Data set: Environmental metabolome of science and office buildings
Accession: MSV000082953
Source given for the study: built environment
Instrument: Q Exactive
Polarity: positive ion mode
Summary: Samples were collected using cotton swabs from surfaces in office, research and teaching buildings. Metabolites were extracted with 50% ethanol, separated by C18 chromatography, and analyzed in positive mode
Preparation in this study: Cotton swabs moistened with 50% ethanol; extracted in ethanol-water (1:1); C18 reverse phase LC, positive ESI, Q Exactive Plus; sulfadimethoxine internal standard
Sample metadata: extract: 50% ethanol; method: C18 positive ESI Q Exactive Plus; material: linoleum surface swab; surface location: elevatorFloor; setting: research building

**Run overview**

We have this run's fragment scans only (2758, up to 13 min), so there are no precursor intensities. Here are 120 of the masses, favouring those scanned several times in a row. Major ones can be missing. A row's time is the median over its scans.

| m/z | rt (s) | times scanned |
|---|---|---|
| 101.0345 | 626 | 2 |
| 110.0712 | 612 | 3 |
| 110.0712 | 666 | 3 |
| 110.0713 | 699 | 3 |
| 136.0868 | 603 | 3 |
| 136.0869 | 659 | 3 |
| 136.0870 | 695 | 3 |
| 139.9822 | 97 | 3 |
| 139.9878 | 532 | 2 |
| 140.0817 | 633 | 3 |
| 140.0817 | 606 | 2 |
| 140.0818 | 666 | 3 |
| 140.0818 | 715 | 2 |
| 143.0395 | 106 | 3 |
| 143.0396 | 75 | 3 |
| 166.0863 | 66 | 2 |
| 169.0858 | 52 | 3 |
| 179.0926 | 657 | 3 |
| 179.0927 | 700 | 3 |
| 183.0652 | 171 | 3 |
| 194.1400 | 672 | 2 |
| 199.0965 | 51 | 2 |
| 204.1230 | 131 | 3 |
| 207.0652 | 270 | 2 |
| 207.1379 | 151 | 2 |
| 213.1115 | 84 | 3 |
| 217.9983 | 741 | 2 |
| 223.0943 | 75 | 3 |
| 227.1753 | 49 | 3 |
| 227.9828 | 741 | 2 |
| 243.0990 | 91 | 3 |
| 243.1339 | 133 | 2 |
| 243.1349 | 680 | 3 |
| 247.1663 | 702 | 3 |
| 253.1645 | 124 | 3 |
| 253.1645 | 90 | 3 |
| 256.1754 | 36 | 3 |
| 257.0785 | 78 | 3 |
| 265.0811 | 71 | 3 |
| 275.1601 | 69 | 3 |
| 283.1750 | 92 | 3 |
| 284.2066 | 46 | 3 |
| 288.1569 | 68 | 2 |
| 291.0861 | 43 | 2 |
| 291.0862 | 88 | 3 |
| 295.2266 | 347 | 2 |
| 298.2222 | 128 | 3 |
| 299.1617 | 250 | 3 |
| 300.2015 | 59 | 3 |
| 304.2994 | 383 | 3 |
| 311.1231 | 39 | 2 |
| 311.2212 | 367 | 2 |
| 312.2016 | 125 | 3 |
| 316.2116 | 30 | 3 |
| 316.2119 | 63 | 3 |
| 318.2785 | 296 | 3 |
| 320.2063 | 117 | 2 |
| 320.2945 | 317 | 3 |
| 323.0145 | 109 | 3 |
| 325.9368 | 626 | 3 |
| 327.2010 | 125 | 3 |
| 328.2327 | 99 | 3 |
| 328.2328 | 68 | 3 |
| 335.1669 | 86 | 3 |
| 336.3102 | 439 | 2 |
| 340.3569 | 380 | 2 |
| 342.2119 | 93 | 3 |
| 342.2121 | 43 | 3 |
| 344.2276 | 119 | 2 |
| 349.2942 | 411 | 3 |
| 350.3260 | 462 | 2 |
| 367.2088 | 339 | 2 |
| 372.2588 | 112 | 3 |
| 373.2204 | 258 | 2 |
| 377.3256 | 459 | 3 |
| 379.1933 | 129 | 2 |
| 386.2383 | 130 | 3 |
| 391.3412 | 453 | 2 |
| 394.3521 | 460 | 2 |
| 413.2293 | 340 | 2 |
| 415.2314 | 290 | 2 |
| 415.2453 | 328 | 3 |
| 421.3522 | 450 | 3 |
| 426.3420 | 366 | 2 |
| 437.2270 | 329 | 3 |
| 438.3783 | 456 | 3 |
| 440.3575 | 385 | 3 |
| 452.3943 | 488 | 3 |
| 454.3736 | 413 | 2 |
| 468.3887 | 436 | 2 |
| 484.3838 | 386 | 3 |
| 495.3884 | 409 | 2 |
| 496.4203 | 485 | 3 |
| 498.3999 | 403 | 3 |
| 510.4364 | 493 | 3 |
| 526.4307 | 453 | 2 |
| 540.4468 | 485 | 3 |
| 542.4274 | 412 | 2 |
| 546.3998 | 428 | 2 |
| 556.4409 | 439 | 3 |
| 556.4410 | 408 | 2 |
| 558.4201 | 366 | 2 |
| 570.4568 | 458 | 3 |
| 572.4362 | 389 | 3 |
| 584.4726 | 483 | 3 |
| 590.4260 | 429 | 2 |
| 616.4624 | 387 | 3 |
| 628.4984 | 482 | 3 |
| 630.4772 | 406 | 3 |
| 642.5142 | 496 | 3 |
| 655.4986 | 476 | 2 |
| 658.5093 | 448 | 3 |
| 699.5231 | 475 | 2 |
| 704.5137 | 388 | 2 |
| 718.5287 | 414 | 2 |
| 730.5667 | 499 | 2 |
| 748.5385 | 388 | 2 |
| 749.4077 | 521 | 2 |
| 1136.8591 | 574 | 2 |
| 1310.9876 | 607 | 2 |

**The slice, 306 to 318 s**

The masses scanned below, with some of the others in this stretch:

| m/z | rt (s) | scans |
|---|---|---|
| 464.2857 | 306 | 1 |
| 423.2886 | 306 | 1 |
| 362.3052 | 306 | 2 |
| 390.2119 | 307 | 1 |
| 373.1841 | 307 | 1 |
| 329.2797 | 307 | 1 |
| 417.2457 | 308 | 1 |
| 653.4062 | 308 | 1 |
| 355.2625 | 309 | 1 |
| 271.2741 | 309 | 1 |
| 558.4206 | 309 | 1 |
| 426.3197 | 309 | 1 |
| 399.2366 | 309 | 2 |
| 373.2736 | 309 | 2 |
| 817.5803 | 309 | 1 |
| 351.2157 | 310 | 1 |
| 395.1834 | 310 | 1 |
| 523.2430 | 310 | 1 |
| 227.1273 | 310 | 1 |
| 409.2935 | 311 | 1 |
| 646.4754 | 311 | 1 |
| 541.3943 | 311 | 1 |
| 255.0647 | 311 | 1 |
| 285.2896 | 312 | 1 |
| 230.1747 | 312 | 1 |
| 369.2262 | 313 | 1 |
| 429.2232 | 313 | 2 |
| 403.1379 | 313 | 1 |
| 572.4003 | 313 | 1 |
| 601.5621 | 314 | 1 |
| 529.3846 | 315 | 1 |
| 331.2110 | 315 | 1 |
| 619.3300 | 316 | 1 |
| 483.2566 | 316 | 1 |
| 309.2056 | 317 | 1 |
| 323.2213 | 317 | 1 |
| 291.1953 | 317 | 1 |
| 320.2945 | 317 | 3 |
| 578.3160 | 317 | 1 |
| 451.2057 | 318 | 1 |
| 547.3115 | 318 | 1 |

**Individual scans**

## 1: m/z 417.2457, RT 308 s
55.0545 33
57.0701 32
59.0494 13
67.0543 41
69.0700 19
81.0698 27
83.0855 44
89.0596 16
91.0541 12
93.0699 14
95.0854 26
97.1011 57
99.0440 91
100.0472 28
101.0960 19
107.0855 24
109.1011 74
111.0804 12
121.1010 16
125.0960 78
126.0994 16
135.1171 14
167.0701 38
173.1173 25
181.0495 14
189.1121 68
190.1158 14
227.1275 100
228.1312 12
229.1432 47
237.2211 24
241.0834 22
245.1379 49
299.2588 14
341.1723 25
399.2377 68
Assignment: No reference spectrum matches. Tentative formulas, best first: C19H38NaO8+ 0.49. Low-mass fragments fit 173.1173 C9H17O3+, 135.1171 C10H15+, 125.0960 C8H13O+, 121.1010 C9H13+, 111.0804 C7H11O+, 109.1011 C8H13+, 107.0855 C8H11+, 101.0960 C6H13O+, 99.0440 C5H7O2+, 97.1011 C7H13+, 95.0854 C7H11+, 93.0699 C7H9+, 91.0541 C7H7+, 89.0596 C4H9O2+, 83.0855 C6H11+, 81.0698 C6H9+, 69.0700 C5H9+, 67.0543 C5H7+, 59.0494 C3H7O+, 57.0701 C4H9+, 55.0545 C4H7+. Commonly read as 89.0596 (polyethylene glycol unit), though other structures fit.

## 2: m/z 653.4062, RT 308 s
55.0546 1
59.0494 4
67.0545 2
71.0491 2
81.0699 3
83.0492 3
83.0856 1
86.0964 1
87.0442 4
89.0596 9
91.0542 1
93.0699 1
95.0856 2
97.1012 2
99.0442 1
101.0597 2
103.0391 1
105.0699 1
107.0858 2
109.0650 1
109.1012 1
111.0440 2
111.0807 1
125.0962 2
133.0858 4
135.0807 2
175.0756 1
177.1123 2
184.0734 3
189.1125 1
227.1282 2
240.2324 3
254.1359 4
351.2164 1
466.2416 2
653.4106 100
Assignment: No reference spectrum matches. Tentative formulas, best first: C39H57O8+ 0.17. Low-mass fragments fit 135.0807 C9H11O+, 125.0962 C8H13O+, 111.0807 C7H11O+, 111.0440 C6H7O2+, 109.1012 C8H13+, 109.0650 C7H9O+, 107.0858 C8H11+, 105.0699 C8H9+, 103.0391 C4H7O3+, 101.0597 C5H9O2+, 99.0442 C5H7O2+, 97.1012 C7H13+, 95.0856 C7H11+, 93.0699 C7H9+, 91.0542 C7H7+, 89.0596 C4H9O2+, 87.0442 C4H7O2+, 86.0964 C5H12N+, 83.0856 C6H11+, 83.0492 C5H7O+, 81.0699 C6H9+, 71.0491 C4H7O+, 67.0545 C5H7+, 59.0494 C3H7O+, 55.0546 C4H7+. Commonly read as 89.0596 (polyethylene glycol unit), though other structures fit.

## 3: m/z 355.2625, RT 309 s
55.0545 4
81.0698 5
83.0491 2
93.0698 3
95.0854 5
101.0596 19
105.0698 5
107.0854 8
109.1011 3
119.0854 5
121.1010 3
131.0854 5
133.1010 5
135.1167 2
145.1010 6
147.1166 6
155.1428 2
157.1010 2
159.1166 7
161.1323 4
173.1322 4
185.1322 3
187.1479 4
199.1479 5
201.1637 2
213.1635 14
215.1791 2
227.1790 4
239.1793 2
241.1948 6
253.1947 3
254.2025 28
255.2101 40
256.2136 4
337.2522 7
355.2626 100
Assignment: The ion is C24H35O2+.
Annotated peaks: 55.0545 = C4H7+; 81.0698 = C6H9+; 83.0491 = C5H7O+; 93.0698 = C7H9+; 95.0854 = C7H11+; 101.0596 = C5H9O2+; 105.0698 = C8H9+; 107.0854 = C8H11+; 109.1011 = C8H13+; 119.0854 = C9H11+; 121.1010 = C9H13+; 131.0854 = C10H11+; 135.1167 = C10H15+; 145.1010 = C11H13+; 147.1166 = C11H15+; 155.1428 = C10H19O+; 157.1010 = C12H13+; 159.1166 = C12H15+; 161.1323 = C12H17+; 173.1322 = C13H17+; 185.1322 = C14H17+; 187.1479 = C14H19+; 199.1479 = C15H19+; 201.1637 = C15H21+; 213.1635 = C16H21+; 215.1791 = C16H23+; 227.1790 = C17H23+; 239.1793 = C18H23+; 241.1948 = C18H25+; 253.1947 = C19H25+; 254.2025 = C19H26+•; 255.2101 = C19H27+; 337.2522 = C24H33O+ (loss of H2O); 355.2626 = C24H35O2+ (precursor)

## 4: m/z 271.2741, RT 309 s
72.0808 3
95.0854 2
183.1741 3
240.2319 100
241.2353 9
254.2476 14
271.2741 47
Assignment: Tentatively N-[3-(methylamino)propyl]dodecanamide, CCCCCCCCCCCC(=O)NCCCNC or a related isomer (C16H34N2O, [M+H]+).
Annotated peaks: 240.2319 = C15H30NO+ (loss of CH5N); 254.2476 = C16H32NO+ (loss of NH3); 271.2741 = C16H35N2O+ (precursor)

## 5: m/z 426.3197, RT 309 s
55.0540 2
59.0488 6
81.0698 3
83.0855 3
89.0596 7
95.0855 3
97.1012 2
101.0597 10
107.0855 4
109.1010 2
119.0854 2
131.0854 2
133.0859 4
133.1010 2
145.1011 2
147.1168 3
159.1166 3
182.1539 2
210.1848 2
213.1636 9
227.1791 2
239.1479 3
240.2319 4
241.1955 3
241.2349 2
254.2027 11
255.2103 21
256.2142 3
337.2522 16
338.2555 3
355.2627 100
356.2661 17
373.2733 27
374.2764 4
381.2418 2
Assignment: Level 3: C24H40O5 | [M+NH4]+ | cholic acid or isomer | CC(CCC(=O)O)C1CCC2C3C(O)CC4CC(O)CCC4(C)C3CC(O)C12C. (Lipids and lipid-like molecules > Steroids and steroid derivatives).
Annotated peaks: 81.0698 = C6H9+; 95.0855 = C7H11+; 101.0597 = C5H9O2+; 107.0855 = C8H11+; 119.0854 = C9H11+; 131.0854 = C10H11+; 145.1011 = C11H13+; 147.1168 = C11H15+; 159.1166 = C12H15+; 213.1636 = C16H21+; 227.1791 = C17H23+; 337.2522 = C24H33O+; 355.2627 = C24H35O2+; 373.2733 = C24H37O3+ (loss of 2 H2O + NH3)

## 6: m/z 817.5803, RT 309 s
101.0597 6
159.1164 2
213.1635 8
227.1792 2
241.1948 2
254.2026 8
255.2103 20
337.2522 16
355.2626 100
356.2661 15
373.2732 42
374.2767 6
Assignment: Appears at about the same time as scan 5, and the two masses fit one molecule, C24H40O5, as [M+NH4]+ there and [2M+H]+ here. So this ion is probably C48H81O10+.
Annotated peaks: 101.0597 = C5H9O2+; 213.1635 = C16H21+; 255.2103 = C19H27+; 337.2522 = C24H33O+; 355.2626 = C24H35O2+; 373.2732 = C24H37O3+

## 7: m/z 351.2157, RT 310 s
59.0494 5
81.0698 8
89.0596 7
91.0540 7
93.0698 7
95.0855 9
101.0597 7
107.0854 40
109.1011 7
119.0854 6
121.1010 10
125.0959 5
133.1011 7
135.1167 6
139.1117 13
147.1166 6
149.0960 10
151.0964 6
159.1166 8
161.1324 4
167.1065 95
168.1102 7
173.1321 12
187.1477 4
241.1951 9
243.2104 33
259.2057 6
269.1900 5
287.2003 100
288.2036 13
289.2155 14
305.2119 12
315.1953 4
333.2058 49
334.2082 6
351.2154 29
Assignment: The ion is C20H31O5+.
Annotated peaks: 59.0494 = C3H7O+; 81.0698 = C6H9+; 91.0540 = C7H7+; 93.0698 = C7H9+; 95.0855 = C7H11+; 101.0597 = C5H9O2+; 107.0854 = C8H11+; 109.1011 = C8H13+; 119.0854 = C9H11+; 121.1010 = C9H13+; 125.0959 = C8H13O+; 135.1167 = C10H15+; 139.1117 = C9H15O+; 147.1166 = C11H15+; 149.0960 = C10H13O+; 151.0964 = C6H15O4+; 159.1166 = C12H15+; 161.1324 = C12H17+; 167.1065 = C10H15O2+; 173.1321 = C13H17+; 187.1477 = C14H19+; 241.1951 = C18H25+; 243.2104 = C18H27+; 259.2057 = C18H27O+ (loss of C2H4O4); 269.1900 = C19H25O+; 287.2003 = C19H27O2+ (loss of CH2O2 + H2O); 289.2155 = C19H29O2+ (loss of CH2O3); 305.2119 = C19H29O3+ (loss of CH2O2); 315.1953 = C20H27O3+ (loss of 2 H2O); 333.2058 = C20H29O4+ (loss of H2O); 351.2154 = C20H31O5+ (precursor)

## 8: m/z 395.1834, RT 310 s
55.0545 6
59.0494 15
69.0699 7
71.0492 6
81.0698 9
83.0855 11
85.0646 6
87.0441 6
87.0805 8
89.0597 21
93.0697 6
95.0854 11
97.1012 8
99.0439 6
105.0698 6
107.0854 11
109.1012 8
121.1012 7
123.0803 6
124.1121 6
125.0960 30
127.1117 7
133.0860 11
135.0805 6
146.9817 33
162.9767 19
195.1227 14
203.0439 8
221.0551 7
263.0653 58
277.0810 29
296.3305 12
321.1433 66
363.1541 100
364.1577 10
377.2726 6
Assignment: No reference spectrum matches. Formula: undetermined. Low-mass fragments fit 135.0805 C9H11O+, 127.1117 C8H15O+, 125.0960 C8H13O+, 124.1121 C8H14N+, 123.0803 C8H11O+, 121.1012 C9H13+, 109.1012 C8H13+, 107.0854 C8H11+, 105.0698 C8H9+, 99.0439 C5H7O2+, 97.1012 C7H13+, 95.0854 C7H11+, 93.0697 C7H9+, 89.0597 C4H9O2+, 87.0805 C5H11O+, 87.0441 C4H7O2+, 85.0646 C5H9O+, 83.0855 C6H11+, 81.0698 C6H9+, 71.0492 C4H7O+, 69.0699 C5H9+, 59.0494 C3H7O+, 55.0545 C4H7+. Commonly read as 89.0597 (polyethylene glycol unit), though other structures fit.

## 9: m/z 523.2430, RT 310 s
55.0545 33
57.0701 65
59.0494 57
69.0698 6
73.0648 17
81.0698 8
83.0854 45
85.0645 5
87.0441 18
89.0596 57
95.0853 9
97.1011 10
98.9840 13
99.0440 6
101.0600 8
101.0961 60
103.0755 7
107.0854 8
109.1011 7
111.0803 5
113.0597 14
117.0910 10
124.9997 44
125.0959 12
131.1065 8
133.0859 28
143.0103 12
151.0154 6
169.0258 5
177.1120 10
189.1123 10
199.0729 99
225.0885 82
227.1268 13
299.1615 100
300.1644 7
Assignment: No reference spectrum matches. Tentative formulas, best first: C20H45O11P2+ 0.09. Low-mass fragments fit 131.1065 C7H15O2+, 125.0959 C8H13O+, 117.0910 C6H13O2+, 113.0597 C6H9O2+, 111.0803 C7H11O+, 109.1011 C8H13+, 107.0854 C8H11+, 103.0755 C5H11O2+, 101.0961 C6H13O+, 101.0600 C5H9O2+, 99.0440 C5H7O2+, 97.1011 C7H13+, 95.0853 C7H11+, 89.0596 C4H9O2+, 87.0441 C4H7O2+, 85.0645 C5H9O+, 83.0854 C6H11+, 81.0698 C6H9+, 73.0648 C4H9O+, 69.0698 C5H9+, 59.0494 C3H7O+, 57.0701 C4H9+, 55.0545 C4H7+. Commonly read as 89.0596 (polyethylene glycol unit), though other structures fit.

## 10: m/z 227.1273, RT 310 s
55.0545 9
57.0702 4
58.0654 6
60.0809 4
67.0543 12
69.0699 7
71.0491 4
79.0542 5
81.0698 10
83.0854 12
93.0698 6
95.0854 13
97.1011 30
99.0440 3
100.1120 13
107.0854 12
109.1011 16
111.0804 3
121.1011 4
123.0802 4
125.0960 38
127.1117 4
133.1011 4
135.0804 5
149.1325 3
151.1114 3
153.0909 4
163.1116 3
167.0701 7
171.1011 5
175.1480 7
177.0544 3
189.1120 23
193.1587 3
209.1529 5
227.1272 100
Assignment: The ion is C12H19O4+.
Annotated peaks: 55.0545 = C4H7+; 57.0702 = C4H9+; 67.0543 = C5H7+; 69.0699 = C5H9+; 71.0491 = C4H7O+; 79.0542 = C6H7+; 81.0698 = C6H9+; 83.0854 = C6H11+; 93.0698 = C7H9+; 95.0854 = C7H11+; 97.1011 = C7H13+; 99.0440 = C5H7O2+; 107.0854 = C8H11+; 109.1011 = C8H13+; 111.0804 = C7H11O+; 121.1011 = C9H13+; 123.0802 = C8H11O+; 125.0960 = C8H13O+; 127.1117 = C8H15O+; 135.0804 = C9H11O+ (loss of C3H8O3); 149.1325 = C11H17+ (loss of CH2O4); 151.1114 = C10H15O+ (loss of C2H4O3); 153.0909 = C9H13O2+ (loss of C3H6O2); 163.1116 = C11H15O+ (loss of CH2O2 + H2O); 167.0701 = C9H11O3+ (loss of C3H8O); 171.1011 = C9H15O3+ (loss of C3H4O); 189.1120 = C9H17O4+ (loss of C3H2); 227.1272 = C12H19O4+ (precursor)

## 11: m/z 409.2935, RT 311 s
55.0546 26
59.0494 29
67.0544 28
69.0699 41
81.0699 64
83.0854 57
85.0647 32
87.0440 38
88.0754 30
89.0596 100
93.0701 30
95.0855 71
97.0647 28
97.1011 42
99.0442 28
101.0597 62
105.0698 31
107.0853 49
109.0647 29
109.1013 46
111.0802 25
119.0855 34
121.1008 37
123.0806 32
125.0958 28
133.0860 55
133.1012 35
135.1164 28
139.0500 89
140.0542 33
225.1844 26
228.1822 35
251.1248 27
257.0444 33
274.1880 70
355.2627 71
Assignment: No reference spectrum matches. Formula: undetermined. Losses from the precursor: 3 H2O to 355.2627. Low-mass fragments fit 139.0500 C6H7N2O2+, 135.1164 C10H15+, 125.0958 C8H13O+, 123.0806 C8H11O+, 121.1008 C9H13+, 119.0855 C9H11+, 111.0802 C7H11O+, 109.1013 C8H13+, 109.0647 C7H9O+, 107.0853 C8H11+, 105.0698 C8H9+, 101.0597 C5H9O2+, 99.0442 C5H7O2+, 97.1011 C7H13+, 97.0647 C6H9O+, 95.0855 C7H11+, 93.0701 C7H9+, 89.0596 C4H9O2+, 88.0754 C4H10NO+, 87.0440 C4H7O2+, 85.0647 C5H9O+, 83.0854 C6H11+, 81.0699 C6H9+, 69.0699 C5H9+, 67.0544 C5H7+, 59.0494 C3H7O+, 55.0546 C4H7+. Commonly read as 89.0596 (polyethylene glycol unit), though other structures fit.

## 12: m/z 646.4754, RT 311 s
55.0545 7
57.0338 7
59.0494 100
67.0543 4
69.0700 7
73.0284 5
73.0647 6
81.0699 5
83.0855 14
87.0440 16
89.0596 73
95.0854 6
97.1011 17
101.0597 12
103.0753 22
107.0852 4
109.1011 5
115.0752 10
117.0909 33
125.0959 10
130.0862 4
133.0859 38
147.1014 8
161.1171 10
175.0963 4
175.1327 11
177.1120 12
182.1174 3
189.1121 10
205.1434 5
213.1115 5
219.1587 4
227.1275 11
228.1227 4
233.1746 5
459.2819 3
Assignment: Likely formula C31H64O12 ([M+NH4]+, ion C31H68NO12+). Likely class: Organooxygen compounds.
Annotated peaks: 55.0545 = C4H7+; 57.0338 = C3H5O+; 59.0494 = C3H7O+; 69.0700 = C5H9+; 73.0284 = C3H5O2+; 73.0647 = C4H9O+; 81.0699 = C6H9+; 83.0855 = C6H11+; 87.0440 = C4H7O2+; 89.0596 = C4H9O2+; 95.0854 = C7H11+; 97.1011 = C7H13+; 101.0597 = C5H9O2+; 103.0753 = C5H11O2+; 107.0852 = C8H11+; 109.1011 = C8H13+; 115.0752 = C6H11O2+; 117.0909 = C6H13O2+; 125.0959 = C8H13O+; 147.1014 = C7H15O3+; 161.1171 = C8H17O3+; 175.0963 = C8H15O4+; 175.1327 = C9H19O3+; 177.1120 = C8H17O4+; 189.1121 = C9H17O4+; 205.1434 = C10H21O4+; 213.1115 = C11H17O4+; 227.1275 = C12H19O4+; 233.1746 = C12H25O4+

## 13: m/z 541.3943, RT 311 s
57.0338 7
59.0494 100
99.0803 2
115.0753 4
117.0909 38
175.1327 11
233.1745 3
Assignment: Putatively PPG (9) (C27H56O10, [M+H]+): CC(O)COC(C)COC(C)COC(C)COC(C)COC(C)COC(C)COC(C)COC(C)CO.
Annotated peaks: 57.0338 = C3H5O+; 59.0494 = C3H7O+; 99.0803 = C6H11O+; 115.0753 = C6H11O2+; 117.0909 = C6H13O2+; 175.1327 = C9H19O3+; 233.1745 = C12H25O4+

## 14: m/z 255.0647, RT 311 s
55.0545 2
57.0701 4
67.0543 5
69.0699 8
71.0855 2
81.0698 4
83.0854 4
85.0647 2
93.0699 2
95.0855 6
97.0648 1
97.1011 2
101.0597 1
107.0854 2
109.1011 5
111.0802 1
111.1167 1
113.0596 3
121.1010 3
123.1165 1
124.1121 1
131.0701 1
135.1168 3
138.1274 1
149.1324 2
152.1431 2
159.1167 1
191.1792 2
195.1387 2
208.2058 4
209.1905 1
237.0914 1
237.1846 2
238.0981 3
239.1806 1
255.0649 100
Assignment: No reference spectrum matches. Formula: undetermined. Low-mass fragments fit 131.0701 C6H11O3+, 113.0596 C6H9O2+, 111.0802 C7H11O+, 101.0597 C5H9O2+, 97.1011 C7H13+, 97.0648 C6H9O+, 95.0855 C7H11+, 93.0699 C7H9+, 85.0647 C5H9O+, 83.0854 C6H11+, 81.0698 C6H9+, 71.0855 C5H11+, 69.0699 C5H9+, 67.0543 C5H7+, 57.0701 C4H9+, 55.0545 C4H7+.

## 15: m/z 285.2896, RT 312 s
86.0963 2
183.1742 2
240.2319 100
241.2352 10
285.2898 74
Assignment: [M+H]+ of C17H36N2O; probably N-[3-(Dimethylamino)propyl]dodecanamide, CCCCCCCCCCCC(=O)NCCCN(C)C or a near isomer. Likely class: Fatty Acyls.
Annotated peaks: 240.2319 = C15H30NO+ (loss of C2H7N); 285.2898 = C17H37N2O+ (precursor)

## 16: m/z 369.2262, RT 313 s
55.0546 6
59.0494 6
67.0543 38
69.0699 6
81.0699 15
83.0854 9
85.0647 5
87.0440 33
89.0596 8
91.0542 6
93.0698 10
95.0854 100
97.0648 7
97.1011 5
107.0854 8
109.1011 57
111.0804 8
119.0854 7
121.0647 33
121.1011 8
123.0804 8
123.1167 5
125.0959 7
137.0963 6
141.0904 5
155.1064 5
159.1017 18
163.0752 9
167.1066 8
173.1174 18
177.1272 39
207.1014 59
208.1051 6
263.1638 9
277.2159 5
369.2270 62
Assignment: [M+H]+ of C20H32O6; best candidate, uncertain: Cc1cc(CCC(=O)OCCOCCOCCO)cc(C(C)(C)C)c1O. A better scan would help confirm this.
Annotated peaks: 55.0546 = C4H7+; 59.0494 = C3H7O+; 67.0543 = C5H7+; 69.0699 = C5H9+; 81.0699 = C6H9+; 83.0854 = C6H11+; 85.0647 = C5H9O+; 87.0440 = C4H7O2+; 89.0596 = C4H9O2+; 91.0542 = C7H7+; 93.0698 = C7H9+; 95.0854 = C7H11+; 97.0648 = C6H9O+; 97.1011 = C7H13+; 107.0854 = C8H11+; 109.1011 = C8H13+; 111.0804 = C7H11O+; 119.0854 = C9H11+; 121.0647 = C8H9O+; 121.1011 = C9H13+; 123.0804 = C8H11O+; 123.1167 = C9H15+; 125.0959 = C8H13O+; 137.0963 = C9H13O+; 141.0904 = C8H13O2+; 155.1064 = C9H15O2+; 159.1017 = C8H15O3+; 163.0752 = C10H11O2+; 167.1066 = C10H15O2+; 173.1174 = C9H17O3+; 177.1272 = C12H17O+; 207.1014 = C12H15O3+; 263.1638 = C16H23O3+; 277.2159 = C18H29O2+ (loss of C2H4O4); 369.2270 = C20H33O6+ (precursor)
Structure candidates for C20H32O6 [M+H]+, most likely first: Cc1cc(CCC(=O)OCCOCCOCCO)cc(C(C)(C)C)c1O, p=0.51; not listed, p=0.49

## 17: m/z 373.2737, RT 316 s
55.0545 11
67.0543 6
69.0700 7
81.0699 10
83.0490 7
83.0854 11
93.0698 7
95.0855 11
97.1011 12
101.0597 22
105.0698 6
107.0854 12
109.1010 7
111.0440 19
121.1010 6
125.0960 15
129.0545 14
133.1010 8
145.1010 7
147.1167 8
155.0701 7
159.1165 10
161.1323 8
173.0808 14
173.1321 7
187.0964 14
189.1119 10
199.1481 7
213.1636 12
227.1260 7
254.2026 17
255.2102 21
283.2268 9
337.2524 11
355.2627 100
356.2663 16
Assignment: The ion is C24H37O3+.
Annotated peaks: 55.0545 = C4H7+; 67.0543 = C5H7+; 69.0700 = C5H9+; 81.0699 = C6H9+; 83.0490 = C5H7O+; 83.0854 = C6H11+; 93.0698 = C7H9+; 95.0855 = C7H11+; 97.1011 = C7H13+; 101.0597 = C5H9O2+; 105.0698 = C8H9+; 107.0854 = C8H11+; 109.1010 = C8H13+; 111.0440 = C6H7O2+; 121.1010 = C9H13+; 125.0960 = C8H13O+; 129.0545 = C6H9O3+; 145.1010 = C11H13+; 147.1167 = C11H15+; 155.0701 = C8H11O3+; 159.1165 = C12H15+; 161.1323 = C12H17+; 173.1321 = C13H17+; 199.1481 = C15H19+; 213.1636 = C16H21+; 254.2026 = C19H26+•; 255.2102 = C19H27+; 283.2268 = C17H31O3+ (loss of C7H6); 337.2524 = C24H33O+ (loss of 2 H2O); 355.2627 = C24H35O2+ (loss of H2O)

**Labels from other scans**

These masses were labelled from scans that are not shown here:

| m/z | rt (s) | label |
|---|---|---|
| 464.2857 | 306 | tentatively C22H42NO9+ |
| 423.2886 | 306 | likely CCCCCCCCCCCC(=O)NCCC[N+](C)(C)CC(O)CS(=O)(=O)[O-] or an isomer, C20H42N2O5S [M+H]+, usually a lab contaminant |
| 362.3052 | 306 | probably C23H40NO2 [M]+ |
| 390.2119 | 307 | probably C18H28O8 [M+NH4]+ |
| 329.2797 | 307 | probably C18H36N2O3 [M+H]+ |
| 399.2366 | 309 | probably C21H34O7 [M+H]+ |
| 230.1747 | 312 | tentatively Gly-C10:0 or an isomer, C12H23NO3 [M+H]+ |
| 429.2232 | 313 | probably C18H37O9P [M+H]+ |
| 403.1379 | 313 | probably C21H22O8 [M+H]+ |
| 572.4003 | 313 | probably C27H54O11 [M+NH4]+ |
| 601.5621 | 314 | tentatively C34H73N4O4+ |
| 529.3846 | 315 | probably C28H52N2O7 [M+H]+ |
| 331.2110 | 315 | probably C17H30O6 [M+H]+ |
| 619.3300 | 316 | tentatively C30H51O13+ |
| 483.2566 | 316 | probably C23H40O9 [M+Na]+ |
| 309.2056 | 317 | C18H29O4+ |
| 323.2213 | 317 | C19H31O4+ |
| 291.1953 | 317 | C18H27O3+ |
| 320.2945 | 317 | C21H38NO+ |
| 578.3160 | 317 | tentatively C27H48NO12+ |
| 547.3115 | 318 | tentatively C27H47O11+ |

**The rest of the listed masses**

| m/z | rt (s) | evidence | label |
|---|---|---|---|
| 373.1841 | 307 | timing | probably [M+H]+ of the molecule that gives 390.2119 (C18H28O8) |
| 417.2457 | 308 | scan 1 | not assigned |
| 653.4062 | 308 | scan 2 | not assigned |
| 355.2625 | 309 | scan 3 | C24H35O2+ |
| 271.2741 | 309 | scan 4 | tentatively N-[3-(methylamino)propyl]dodecanamide or an isomer, C16H34N2O [M+H]+, usually a lab contaminant |
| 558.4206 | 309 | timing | probably [M+NH4]+ of the molecule that gives 541.3943 (putatively PPG (9)), usually a lab contaminant |
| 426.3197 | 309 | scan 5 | tentatively cholic acid or an isomer, C24H40O5 [M+NH4]+ |
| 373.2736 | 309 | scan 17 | C24H37O3+ |
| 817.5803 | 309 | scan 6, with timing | probably [2M+H]+ of the molecule that gives 426.3197 (tentatively cholic acid or an isomer) |
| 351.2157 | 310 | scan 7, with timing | probably [M+H-H2O]+ of the molecule that gives 369.2262 (tentatively Cc1cc(CCC(=O)OCCOCCOCCO)cc(C(C)(C)C)c1O), usually a lab contaminant |
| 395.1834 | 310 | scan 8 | not assigned |
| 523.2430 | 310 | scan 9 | not assigned |
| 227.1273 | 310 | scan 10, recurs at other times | C12H19O4+ (perhaps background, or a peak's tail) |
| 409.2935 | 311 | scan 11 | not assigned |
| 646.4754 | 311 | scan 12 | probably C31H64O12 [M+NH4]+ |
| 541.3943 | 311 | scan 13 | putatively PPG (9), C27H56O10 [M+H]+, usually a lab contaminant |
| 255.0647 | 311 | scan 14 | not assigned |
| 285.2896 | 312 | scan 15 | likely N-[3-(Dimethylamino)propyl]dodecanamide or an isomer, C17H36N2O [M+H]+, usually a lab contaminant |
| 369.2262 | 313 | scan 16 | tentatively Cc1cc(CCC(=O)OCCOCCOCCO)cc(C(C)(C)C)c1O, C20H32O6 [M+H]+, usually a lab contaminant |
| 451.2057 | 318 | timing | probably [M+Na]+ of the molecule that gives 429.2232 (C18H37O9P) |

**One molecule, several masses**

- At 307 s, 2 masses probably come from one molecule, C18H28O8: 390.2119 [M+NH4]+ and 373.1841 [M+H]+.
- At 309 s, 2 masses probably come from one molecule, tentatively cholic acid or an isomer (C24H40O5): 426.3197 [M+NH4]+ and 817.5803 [2M+H]+.
- At 311 s, 2 masses probably come from one molecule, putatively PPG (9) (C27H56O10), usually a lab contaminant: 541.3943 [M+H]+ and 558.4206 [M+NH4]+.
- At 313 s, 2 masses probably come from one molecule, tentatively Cc1cc(CCC(=O)OCCOCCOCCO)cc(C(C)(C)C)c1O (C20H32O6), usually a lab contaminant: 369.2262 [M+H]+ and 351.2157 [M+H-H2O]+.
- At 313 s, 2 masses probably come from one molecule, C18H37O9P: 429.2232 [M+H]+ and 451.2057 [M+Na]+.